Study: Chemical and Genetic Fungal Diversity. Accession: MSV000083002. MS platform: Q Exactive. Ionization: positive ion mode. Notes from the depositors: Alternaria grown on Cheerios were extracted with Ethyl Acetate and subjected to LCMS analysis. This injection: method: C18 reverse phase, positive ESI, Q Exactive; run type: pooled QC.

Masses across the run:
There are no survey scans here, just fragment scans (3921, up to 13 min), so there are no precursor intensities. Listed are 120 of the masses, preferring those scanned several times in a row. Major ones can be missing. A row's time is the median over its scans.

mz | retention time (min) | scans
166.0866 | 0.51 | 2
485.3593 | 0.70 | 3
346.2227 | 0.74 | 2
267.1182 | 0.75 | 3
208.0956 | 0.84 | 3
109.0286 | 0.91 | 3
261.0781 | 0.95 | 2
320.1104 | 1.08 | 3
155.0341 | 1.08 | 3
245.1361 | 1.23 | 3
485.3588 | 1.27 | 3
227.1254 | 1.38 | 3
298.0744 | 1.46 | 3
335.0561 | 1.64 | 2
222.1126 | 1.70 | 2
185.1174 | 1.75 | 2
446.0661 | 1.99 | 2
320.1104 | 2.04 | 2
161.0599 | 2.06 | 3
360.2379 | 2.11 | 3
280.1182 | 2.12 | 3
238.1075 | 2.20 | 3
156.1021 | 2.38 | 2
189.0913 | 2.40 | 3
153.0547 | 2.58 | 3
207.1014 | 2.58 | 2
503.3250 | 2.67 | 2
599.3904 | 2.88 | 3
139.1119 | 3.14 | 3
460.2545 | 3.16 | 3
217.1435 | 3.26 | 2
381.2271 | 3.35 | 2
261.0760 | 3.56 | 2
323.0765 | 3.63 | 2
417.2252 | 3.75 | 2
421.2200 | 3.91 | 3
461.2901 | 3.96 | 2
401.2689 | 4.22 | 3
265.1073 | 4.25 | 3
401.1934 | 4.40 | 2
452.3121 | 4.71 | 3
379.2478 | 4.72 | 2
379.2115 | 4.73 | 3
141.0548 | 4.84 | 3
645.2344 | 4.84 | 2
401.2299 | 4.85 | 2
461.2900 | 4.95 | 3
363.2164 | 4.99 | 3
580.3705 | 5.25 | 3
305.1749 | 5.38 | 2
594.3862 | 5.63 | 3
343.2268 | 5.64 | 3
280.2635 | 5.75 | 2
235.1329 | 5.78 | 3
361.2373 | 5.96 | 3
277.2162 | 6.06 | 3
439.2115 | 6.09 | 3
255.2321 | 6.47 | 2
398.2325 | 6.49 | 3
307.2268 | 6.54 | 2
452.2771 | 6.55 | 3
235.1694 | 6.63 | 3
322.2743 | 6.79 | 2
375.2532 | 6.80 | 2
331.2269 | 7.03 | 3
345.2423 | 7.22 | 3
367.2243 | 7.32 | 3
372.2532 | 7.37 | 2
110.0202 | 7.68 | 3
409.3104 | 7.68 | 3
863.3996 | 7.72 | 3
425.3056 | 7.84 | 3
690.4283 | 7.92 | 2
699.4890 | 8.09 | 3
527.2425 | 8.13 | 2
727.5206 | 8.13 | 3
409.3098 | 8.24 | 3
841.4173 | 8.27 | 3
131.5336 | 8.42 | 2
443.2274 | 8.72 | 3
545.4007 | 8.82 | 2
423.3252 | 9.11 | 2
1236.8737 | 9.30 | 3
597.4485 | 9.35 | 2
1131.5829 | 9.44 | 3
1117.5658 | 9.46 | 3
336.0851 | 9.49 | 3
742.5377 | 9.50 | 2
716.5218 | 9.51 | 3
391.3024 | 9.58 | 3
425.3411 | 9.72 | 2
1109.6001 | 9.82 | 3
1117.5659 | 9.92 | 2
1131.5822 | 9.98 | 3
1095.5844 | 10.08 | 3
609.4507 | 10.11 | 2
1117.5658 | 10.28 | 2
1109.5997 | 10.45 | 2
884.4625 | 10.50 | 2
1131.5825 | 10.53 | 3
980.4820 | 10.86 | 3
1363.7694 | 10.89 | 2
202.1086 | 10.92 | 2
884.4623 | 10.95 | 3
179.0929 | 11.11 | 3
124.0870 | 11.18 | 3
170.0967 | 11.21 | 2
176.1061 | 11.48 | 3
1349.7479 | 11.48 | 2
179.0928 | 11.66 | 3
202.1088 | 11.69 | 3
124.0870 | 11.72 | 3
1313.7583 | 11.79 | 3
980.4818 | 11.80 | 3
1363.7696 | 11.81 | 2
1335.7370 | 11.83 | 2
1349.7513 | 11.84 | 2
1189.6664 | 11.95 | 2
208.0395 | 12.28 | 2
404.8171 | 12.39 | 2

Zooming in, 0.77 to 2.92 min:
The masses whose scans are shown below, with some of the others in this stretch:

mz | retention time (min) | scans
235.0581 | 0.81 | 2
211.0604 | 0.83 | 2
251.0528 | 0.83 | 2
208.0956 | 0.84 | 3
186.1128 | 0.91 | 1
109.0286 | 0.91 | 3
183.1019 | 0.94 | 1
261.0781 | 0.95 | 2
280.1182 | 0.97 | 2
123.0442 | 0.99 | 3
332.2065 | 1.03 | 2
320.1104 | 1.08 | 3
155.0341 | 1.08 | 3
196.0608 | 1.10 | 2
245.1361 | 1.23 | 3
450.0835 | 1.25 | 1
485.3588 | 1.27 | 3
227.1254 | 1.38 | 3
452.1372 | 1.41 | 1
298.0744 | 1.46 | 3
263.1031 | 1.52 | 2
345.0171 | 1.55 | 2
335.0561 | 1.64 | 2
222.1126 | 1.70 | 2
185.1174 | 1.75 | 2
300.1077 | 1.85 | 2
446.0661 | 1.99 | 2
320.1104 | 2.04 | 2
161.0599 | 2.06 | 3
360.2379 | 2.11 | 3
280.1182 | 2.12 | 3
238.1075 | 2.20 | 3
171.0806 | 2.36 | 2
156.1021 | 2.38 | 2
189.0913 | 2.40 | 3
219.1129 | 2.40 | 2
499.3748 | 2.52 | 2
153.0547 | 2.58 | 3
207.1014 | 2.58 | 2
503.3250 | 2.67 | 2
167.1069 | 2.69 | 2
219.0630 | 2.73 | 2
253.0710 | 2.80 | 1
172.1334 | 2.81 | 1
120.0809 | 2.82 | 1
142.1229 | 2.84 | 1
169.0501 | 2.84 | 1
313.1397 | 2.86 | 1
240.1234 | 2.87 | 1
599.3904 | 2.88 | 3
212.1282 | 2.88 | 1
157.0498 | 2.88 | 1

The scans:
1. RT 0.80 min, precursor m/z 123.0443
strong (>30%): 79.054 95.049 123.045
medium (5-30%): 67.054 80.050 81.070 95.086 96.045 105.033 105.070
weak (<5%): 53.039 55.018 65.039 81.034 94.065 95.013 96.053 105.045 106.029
Best ion formula, uncertain: C7H7O2+.
Peak formulas, by exact mass:
  53.039 C4H5+ (C3H2O2 lost)
  67.054 C5H7+ (C2O2 lost)
  79.054 C6H7+ (CO2 lost)
  95.049 C6H7O+ (CO lost)
  105.033 C7H5O+ (H2O lost)
  123.045 precursor

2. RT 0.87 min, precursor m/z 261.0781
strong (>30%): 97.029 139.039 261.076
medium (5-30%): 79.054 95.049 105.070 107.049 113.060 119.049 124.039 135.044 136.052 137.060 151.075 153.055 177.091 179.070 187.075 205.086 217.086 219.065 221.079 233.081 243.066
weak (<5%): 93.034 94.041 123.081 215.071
Low-mass fragments fit 153.055 C8H9O3+, 139.039 C7H7O3+, 137.060 C8H9O2+, 123.081 C8H11O+, 113.060 C6H9O2+, 107.049 C7H7O+, 105.070 C8H9+, 97.029 C5H5O2+, 95.049 C6H7O+, 93.034 C6H5O+, 79.054 C6H7+. No formula scored well. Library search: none.

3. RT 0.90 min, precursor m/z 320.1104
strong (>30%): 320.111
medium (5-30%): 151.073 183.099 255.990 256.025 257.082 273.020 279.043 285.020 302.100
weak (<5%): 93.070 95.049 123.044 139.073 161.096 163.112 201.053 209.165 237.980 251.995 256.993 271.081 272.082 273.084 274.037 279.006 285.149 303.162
Best ion formula, uncertain: C14H19NNaO6+. A better scan would help confirm this.

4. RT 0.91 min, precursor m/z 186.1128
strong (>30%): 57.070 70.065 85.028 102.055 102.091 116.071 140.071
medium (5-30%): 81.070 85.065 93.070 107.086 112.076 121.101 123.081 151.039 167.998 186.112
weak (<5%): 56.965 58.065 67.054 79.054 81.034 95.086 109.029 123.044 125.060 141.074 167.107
Likely formula C9H15NO3 ([M+H]+, ion C9H16NO3+).
Peak formulas, by exact mass:
  57.070 C4H9+ (C5H7NO3 lost)
  58.065 C3H8N+ (C6H8O3 lost)
  67.054 C5H7+ (C4H9NO3 lost)
  70.065 C4H8N+ (C5H8O3 lost)
  79.054 C6H7+ (C3H9NO3 lost)
  81.034 C5H5O+ (C4H11NO2 lost)
  81.070 C6H9+ (C3H7NO3 lost)
  85.028 C4H5O2+ (C5H11NO lost)
  85.065 C5H9O+ (C4H7NO2 lost)
  93.070 C7H9+ (C2H7NO3 lost)
  95.086 C7H11+ (C2H5NO3 lost)
  102.055 C4H8NO2+ (C5H8O lost)
  102.091 C5H12NO+ (C4H4O2 lost)
  107.086 C8H11+ (CH5NO3 lost)
  109.029 C6H5O2+
  112.076 C6H10NO+ (C3H6O2 lost)
  116.071 C5H10NO2+ (C4H6O lost)
  123.081 C8H11O+ (CH5NO2 lost)
  125.060 C7H9O2+ (C2H7NO lost)
  140.071 C7H10NO2+ (C2H6O lost)
  186.112 precursor

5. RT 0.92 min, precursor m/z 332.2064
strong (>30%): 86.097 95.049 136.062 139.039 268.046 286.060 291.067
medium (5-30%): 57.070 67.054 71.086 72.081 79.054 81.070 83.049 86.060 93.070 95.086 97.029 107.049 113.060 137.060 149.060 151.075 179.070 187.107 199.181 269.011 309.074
Best ion formula, uncertain: C16H30NO6+. A better scan would help confirm this.
Peak formulas, by exact mass:
  57.070 C4H9+
  67.054 C5H7+
  71.086 C5H11+
  79.054 C6H7+
  81.070 C6H9+
  83.049 C5H7O+
  93.070 C7H9+
  95.049 C6H7O+
  95.086 C7H11+
  97.029 C5H5O2+
  107.049 C7H7O+
  113.060 C6H9O2+
  137.060 C8H9O2+
  139.039 C7H7O3+
  149.060 C9H9O2+
  151.075 C9H11O2+
  179.070 C10H11O3+

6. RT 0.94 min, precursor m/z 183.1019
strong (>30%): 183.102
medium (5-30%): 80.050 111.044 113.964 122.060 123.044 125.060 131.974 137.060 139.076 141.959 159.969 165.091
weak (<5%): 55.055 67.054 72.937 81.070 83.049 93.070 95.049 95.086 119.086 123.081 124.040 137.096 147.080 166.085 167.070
Likely formula C10H14O3 ([M+H]+, ion C10H15O3+).
Peak formulas, by exact mass:
  55.055 C4H7+ (C6H8O3 lost)
  67.054 C5H7+ (C5H8O3 lost)
  81.070 C6H9+ (C4H6O3 lost)
  83.049 C5H7O+ (C5H8O2 lost)
  93.070 C7H9+ (C3H6O3 lost)
  95.049 C6H7O+ (C4H8O2 lost)
  95.086 C7H11+ (C3H4O3 lost)
  111.044 C6H7O2+ (C4H8O lost)
  119.086 C9H11+ (CH2O2 + H2O lost)
  123.044 C7H7O2+ (C3H8O lost)
  123.081 C8H11O+ (C2H4O2 lost)
  125.060 C7H9O2+ (C3H6O lost)
  137.060 C8H9O2+ (C2H6O lost)
  137.096 C9H13O+ (CH2O2 lost)
  139.076 C8H11O2+ (C2H4O lost)
  147.080 C10H11O+ (2 H2O lost)
  165.091 C10H13O2+ (H2O lost)
  167.070 C9H11O3+ (CH4 lost)
  183.102 precursor

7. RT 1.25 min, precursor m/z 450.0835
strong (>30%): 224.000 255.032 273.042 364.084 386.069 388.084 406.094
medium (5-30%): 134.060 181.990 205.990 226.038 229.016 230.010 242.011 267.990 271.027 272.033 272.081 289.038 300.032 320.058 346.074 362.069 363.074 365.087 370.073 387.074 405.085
Formula C15H13FN9O5P ([M+H]+), rings plus double bonds: 14. No structure assigned.
Peak formulas, by exact mass:
  134.060 C8H8NO+
  405.085 C14H13FN9O3P+•
  406.094 C14H14FN9O3P+ (CO2 lost)

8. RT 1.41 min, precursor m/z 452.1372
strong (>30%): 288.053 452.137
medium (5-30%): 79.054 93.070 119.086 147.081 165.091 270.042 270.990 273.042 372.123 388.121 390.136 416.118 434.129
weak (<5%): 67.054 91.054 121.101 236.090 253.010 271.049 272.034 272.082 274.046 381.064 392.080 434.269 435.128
C21H26NO8S+ fits the precursor's mass; [M+H]+ of C21H25NO8S. Structure not assigned.
Peak formulas, by exact mass:
  67.054 C5H7+
  79.054 C6H7+
  91.054 C7H7+
  93.070 C7H9+
  119.086 C9H11+
  121.101 C9H13+
  147.081 C10H11O+
  165.091 C10H13O2+
  270.042 C11H12NO5S+ (C10H14O3 lost)
  270.990 C10H7O7S+ (C11H19NO lost)
  271.049 C8H15O8S+ (C13H11N lost)
  272.034 C11H12O6S+•
  273.042 C11H13O6S+ (C10H13NO2 lost)
  288.053 C11H14NO6S+ (C10H12O2 lost)
  372.123 C17H24O7S+•
  381.064 C17H17O8S+ (C4H9N lost)
  388.121 C20H22NO5S+ (CH2O2 + H2O lost)
  390.136 C20H24NO5S+ (CH2O3 lost)
  392.080 C18H18NO7S+ (C3H8O lost)
  434.129 C21H24NO7S+ (H2O lost)
  452.137 precursor

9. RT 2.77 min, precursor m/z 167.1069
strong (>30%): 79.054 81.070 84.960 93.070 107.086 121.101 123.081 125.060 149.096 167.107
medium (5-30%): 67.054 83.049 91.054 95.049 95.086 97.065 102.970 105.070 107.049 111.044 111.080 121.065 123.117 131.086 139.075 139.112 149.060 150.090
Composition C10H15O2+; not identified further.
Peak formulas, by exact mass:
  67.054 C5H7+ (C5H8O2 lost)
  79.054 C6H7+ (C4H8O2 lost)
  81.070 C6H9+ (C4H6O2 lost)
  83.049 C5H7O+ (C5H8O lost)
  91.054 C7H7+ (C3H8O2 lost)
  93.070 C7H9+ (C3H6O2 lost)
  95.049 C6H7O+ (C4H8O lost)
  95.086 C7H11+ (C3H4O2 lost)
  97.065 C6H9O+ (C4H6O lost)
  105.070 C8H9+ (C2H6O2 lost)
  107.049 C7H7O+ (C3H8O lost)
  107.086 C8H11+ (C2H4O2 lost)
  111.044 C6H7O2+ (C4H8 lost)
  111.080 C7H11O+ (C3H4O lost)
  121.065 C8H9O+ (C2H6O lost)
  121.101 C9H13+ (CH2O2 lost)
  123.081 C8H11O+ (C2H4O lost)
  123.117 C9H15+ (CO2 lost)
  125.060 C7H9O2+ (C3H6 lost)
  131.086 C10H11+ (2 H2O lost)
  139.075 C8H11O2+ (C2H4 lost)
  139.112 C9H15O+ (CO lost)
  149.096 C10H13O+ (H2O lost)
  167.107 precursor

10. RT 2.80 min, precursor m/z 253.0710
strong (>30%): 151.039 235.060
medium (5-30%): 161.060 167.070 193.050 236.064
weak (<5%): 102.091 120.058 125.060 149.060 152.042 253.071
Likely formula C12H12O6 ([M+H]+, ion C12H13O6+).
Chance of each structure for C12H12O6 [M+H]+:
  Cc1cc(O)cc2c1C(=O)CC(O)(CC(=O)O)O2 (in silico), p=10%
  5-(2,4-dihydroxy-6-methylphenyl)-3,5-dioxopentanoic acid, Cc1cc(O)cc(O)c1C(=O)CC(=O)CC(=O)O, p=6%
  CC1(O)CC(=O)c2c(CC(=O)O)cc(O)cc2O1 (in silico), p=6%
  something else, p=78%
Peak formulas, by exact mass:
  151.039 C8H7O3+ (C4H6O3 lost)
  161.060 C10H9O2+ (C2H4O4 lost)
  167.070 C9H11O3+ (C3H2O3 lost)
  193.050 C10H9O4+ (C2H4O2 lost)
  235.060 C12H11O5+ (H2O lost)
  253.071 precursor

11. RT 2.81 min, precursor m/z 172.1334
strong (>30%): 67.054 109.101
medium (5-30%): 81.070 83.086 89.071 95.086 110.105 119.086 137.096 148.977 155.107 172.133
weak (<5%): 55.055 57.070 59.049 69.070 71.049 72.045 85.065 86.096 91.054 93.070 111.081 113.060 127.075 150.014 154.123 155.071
Composition C9H18NO2+; not identified further.
Peak formulas, by exact mass:
  67.054 C5H7+ (C4H11NO2 lost)
  71.049 C4H7O+ (C5H11NO lost)
  81.070 C6H9+ (C3H9NO2 lost)
  83.086 C6H11+ (C3H7NO2 lost)
  95.086 C7H11+ (C2H7NO2 lost)
  109.101 C8H13+ (CH5NO2 lost)
  111.081 C7H11O+ (C2H7NO lost)
  119.086 C9H11+ (2 H2O + NH3 lost)
  137.096 C9H13O+ (H2O + NH3 lost)
  155.107 C9H15O2+ (NH3 lost)
  172.133 precursor

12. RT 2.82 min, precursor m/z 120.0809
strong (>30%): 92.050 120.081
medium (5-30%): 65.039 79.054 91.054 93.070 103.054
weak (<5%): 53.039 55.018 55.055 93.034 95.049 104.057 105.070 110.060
Composition C8H10N+; not identified further. May be an in-source fragment.
Peak formulas, by exact mass:
  53.039 C4H5+ (C4H5N lost)
  65.039 C5H5+ (C3H5N lost)
  79.054 C6H7+ (C2H3N lost)
  91.054 C7H7+ (CH3N lost)
  92.050 C6H6N+ (C2H4 lost)
  93.070 C7H9+ (HCN lost)
  103.054 C8H7+ (NH3 lost)
  120.081 precursor

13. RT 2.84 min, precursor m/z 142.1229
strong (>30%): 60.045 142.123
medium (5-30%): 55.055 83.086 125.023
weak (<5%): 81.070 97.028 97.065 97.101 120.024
Likely formula C8H15NO ([M+H]+, ion C8H16NO+).
Chance of each structure for C8H15NO [M+H]+:
  N-Cyclohexylacetamide, CC(=O)NC1CCCCC1, p=47%
  something else, p=53%
Peak formulas, by exact mass:
  55.055 C4H7+ (C4H9NO lost)
  60.045 C2H6NO+ (C6H10 lost)
  83.086 C6H11+ (C2H5NO lost)
  142.123 precursor

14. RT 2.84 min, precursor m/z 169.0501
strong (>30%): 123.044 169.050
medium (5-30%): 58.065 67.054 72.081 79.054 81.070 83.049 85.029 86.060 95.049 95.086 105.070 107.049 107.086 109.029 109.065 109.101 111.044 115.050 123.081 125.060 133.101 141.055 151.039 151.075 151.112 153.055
Composition C8H9O4+; not identified further.
Chance of each structure for C8H8O4 [M+H]+:
  Norcantharidin, O=C1OC(=O)C2C3CCC(O3)C12, p=10%
  3-acetyl-4-methyl-3H-pyran-2,6-dione, CC(=O)C1C(=O)OC(=O)C=C1C, p=3%
  something else, p=87%
Peak formulas, by exact mass:
  67.054 C5H7+ (C3H2O4 lost)
  79.054 C6H7+ (C2H2O4 lost)
  81.070 C6H9+ (C2O4 lost)
  83.049 C5H7O+ (C3H2O3 lost)
  85.029 C4H5O2+ (C4H4O2 lost)
  95.049 C6H7O+ (C2H2O3 lost)
  107.049 C7H7O+ (CH2O3 lost)
  109.029 C6H5O2+ (C2H4O2 lost)
  111.044 C6H7O2+ (C2H2O2 lost)
  123.044 C7H7O2+ (CH2O2 lost)
  125.060 C7H9O2+ (CO2 lost)
  141.055 C7H9O3+ (CO lost)
  151.039 C8H7O3+ (H2O lost)
  169.050 precursor

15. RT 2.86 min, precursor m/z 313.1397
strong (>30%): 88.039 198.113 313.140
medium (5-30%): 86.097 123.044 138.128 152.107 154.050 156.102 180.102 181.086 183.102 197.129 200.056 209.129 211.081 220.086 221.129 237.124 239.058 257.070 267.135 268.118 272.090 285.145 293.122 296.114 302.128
Composition C14H21N2O6+; not identified further.
Peak formulas, by exact mass:
  86.097 C5H12N+
  88.039 C3H6NO2+
  123.044 C7H7O2+ (C7H14N2O4 lost)
  138.128 C9H16N+ (C5H5NO6 lost)
  152.107 C9H14NO+ (C5H7NO5 lost)
  154.050 C7H8NO3+ (C7H13NO3 lost)
  156.102 C8H14NO2+ (C6H7NO4 lost)
  180.102 C10H14NO2+ (C4H7NO4 lost)
  181.086 C10H13O3+ (C4H8N2O3 lost)
  183.102 C10H15O3+ (C4H6N2O3 lost)
  197.129 C10H17N2O2+ (C4H4O4 lost)
  198.113 C10H16NO3+ (C4H5NO3 lost)
  200.056 C8H10NO5+ (C6H11NO lost)
  209.129 C11H17N2O2+ (C3H4O4 lost)
  221.129 C12H17N2O2+ (C2H4O4 lost)
  237.124 C12H17N2O3+ (C2H4O3 lost)
  267.135 C13H19N2O4+ (CH2O2 lost)
  268.118 C13H18NO5+ (CH3NO lost)
  285.145 C13H21N2O5+ (CO lost)
  296.114 C14H18NO6+ (NH3 lost)
  313.140 precursor

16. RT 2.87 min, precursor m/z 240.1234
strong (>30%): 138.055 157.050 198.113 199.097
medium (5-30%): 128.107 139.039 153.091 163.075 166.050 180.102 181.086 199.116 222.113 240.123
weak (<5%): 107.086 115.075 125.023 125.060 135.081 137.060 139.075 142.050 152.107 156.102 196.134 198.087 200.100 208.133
Composition C12H18NO4+; not identified further.
Peak formulas, by exact mass:
  125.023 C6H5O3+ (C6H13NO lost)
  128.107 C7H14NO+ (C5H4O3 lost)
  135.081 C9H11O+ (C3H7NO3 lost)
  137.060 C8H9O2+ (C4H9NO2 lost)
  138.055 C7H8NO2+ (C5H10O2 lost)
  139.039 C7H7O3+ (C5H11NO lost)
  139.075 C8H11O2+ (C4H7NO2 lost)
  142.050 C6H8NO3+ (C6H10O lost)
  153.091 C9H13O2+ (C3H5NO2 lost)
  157.050 C7H9O4+ (C5H9N lost)
  163.075 C10H11O2+ (C2H7NO2 lost)
  166.050 C8H8NO3+ (C4H10O lost)
  180.102 C10H14NO2+ (C2H4O2 lost)
  181.086 C10H13O3+ (C2H5NO lost)
  198.113 C10H16NO3+ (C2H2O lost)
  199.097 C10H15O4+ (C2H3N lost)
  222.113 C12H16NO3+ (H2O lost)
  240.123 precursor

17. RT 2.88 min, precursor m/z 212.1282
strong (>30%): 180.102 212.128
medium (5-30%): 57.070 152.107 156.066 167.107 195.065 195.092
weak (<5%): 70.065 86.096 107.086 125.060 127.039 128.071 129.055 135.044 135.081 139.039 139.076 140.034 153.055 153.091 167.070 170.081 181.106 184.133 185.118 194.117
Likely formula C11H17NO3 ([M+H]+, ion C11H18NO3+).
Peak formulas, by exact mass:
  57.070 C4H9+ (C7H9NO3 lost)
  70.065 C4H8N+ (C7H10O3 lost)
  86.096 C5H12N+ (C6H6O3 lost)
  125.060 C7H9O2+ (C4H9NO lost)
  127.039 C6H7O3+ (C5H11N lost)
  128.071 C6H10NO2+ (C5H8O lost)
  129.055 C6H9O3+ (C5H9N lost)
  135.044 C8H7O2+
  139.039 C7H7O3+ (C4H11N lost)
  140.034 C6H6NO3+ (C5H12 lost)
  152.107 C9H14NO+ (C2H4O2 lost)
  153.055 C8H9O3+ (C3H9N lost)
  153.091 C9H13O2+ (C2H5NO lost)
  156.066 C7H10NO3+ (C4H8 lost)
  167.070 C9H11O3+ (C2H7N lost)
  167.107 C10H15O2+ (CH3NO lost)
  170.081 C8H12NO3+ (C3H6 lost)
  180.102 C10H14NO2+ (CH4O lost)
  184.133 C10H18NO2+ (CO lost)
  185.118 C10H17O3+ (HCN lost)
  194.117 C11H16NO2+ (H2O lost)
  212.128 precursor

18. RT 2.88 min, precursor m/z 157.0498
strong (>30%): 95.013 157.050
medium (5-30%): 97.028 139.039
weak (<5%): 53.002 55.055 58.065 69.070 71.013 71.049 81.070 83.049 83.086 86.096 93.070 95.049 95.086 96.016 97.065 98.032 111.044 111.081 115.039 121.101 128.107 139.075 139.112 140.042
Composition C7H9O4+; not identified further.
Peak formulas, by exact mass:
  69.070 C5H9+ (C2O4 lost)
  71.049 C4H7O+ (C3H2O3 lost)
  95.013 C5H3O2+ (C2H6O2 lost)
  95.049 C6H7O+ (CH2O3 lost)
  97.028 C5H5O2+ (C2H4O2 lost)
  115.039 C5H7O3+ (C2H2O lost)
  139.039 C7H7O3+ (H2O lost)
  157.050 precursor

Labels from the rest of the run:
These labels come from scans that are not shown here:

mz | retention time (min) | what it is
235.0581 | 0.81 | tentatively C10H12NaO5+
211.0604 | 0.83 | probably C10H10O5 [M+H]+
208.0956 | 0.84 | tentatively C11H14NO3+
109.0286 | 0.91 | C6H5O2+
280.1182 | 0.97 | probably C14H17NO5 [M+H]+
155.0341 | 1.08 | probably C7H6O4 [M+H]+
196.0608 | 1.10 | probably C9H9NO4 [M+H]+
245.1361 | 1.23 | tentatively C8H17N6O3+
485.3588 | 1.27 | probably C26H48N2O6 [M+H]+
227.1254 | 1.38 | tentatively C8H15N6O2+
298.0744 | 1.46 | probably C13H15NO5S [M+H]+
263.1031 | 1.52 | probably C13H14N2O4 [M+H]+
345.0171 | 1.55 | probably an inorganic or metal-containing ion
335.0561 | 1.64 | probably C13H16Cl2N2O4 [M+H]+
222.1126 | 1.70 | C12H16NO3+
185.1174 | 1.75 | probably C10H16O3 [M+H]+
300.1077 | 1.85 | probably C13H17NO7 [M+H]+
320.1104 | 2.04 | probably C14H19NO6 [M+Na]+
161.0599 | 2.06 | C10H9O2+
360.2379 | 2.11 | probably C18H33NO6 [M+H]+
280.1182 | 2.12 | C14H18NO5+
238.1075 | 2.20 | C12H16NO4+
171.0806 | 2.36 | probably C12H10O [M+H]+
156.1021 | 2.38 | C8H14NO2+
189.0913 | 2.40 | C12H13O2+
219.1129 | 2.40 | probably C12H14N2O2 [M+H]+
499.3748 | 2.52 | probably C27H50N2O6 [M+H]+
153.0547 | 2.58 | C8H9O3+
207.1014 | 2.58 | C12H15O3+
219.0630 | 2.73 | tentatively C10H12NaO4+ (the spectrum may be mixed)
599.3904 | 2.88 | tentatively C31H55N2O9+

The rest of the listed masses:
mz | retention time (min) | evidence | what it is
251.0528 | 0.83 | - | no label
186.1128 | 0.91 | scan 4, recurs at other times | probably C9H15NO3 [M+H]+ (perhaps background, or a peak's tail)
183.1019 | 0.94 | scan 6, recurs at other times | probably C10H14O3 [M+H]+ (perhaps background, or a peak's tail)
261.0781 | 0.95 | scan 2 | no label
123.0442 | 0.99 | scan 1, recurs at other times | tentatively C7H7O2+ (perhaps background, or a peak's tail)
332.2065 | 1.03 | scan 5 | tentatively C16H30NO6+
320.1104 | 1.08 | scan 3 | tentatively C14H19NNaO6+
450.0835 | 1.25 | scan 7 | probably C15H13FN9O5P [M+H]+
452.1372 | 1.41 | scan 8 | probably C21H25NO8S [M+H]+
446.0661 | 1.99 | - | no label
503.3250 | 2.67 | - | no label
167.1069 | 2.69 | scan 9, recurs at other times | C10H15O2+ (perhaps background, or a peak's tail)
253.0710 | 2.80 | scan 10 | probably C12H12O6 [M+H]+
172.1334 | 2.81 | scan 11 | C9H18NO2+
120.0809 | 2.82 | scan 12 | C8H10N+
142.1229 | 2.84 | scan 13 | probably C8H15NO [M+H]+
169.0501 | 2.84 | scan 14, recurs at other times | C8H9O4+ (perhaps background, or a peak's tail)
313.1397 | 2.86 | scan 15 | C14H21N2O6+
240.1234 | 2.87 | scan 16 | C12H18NO4+
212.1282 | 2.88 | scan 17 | probably C11H17NO3 [M+H]+
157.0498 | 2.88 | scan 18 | C7H9O4+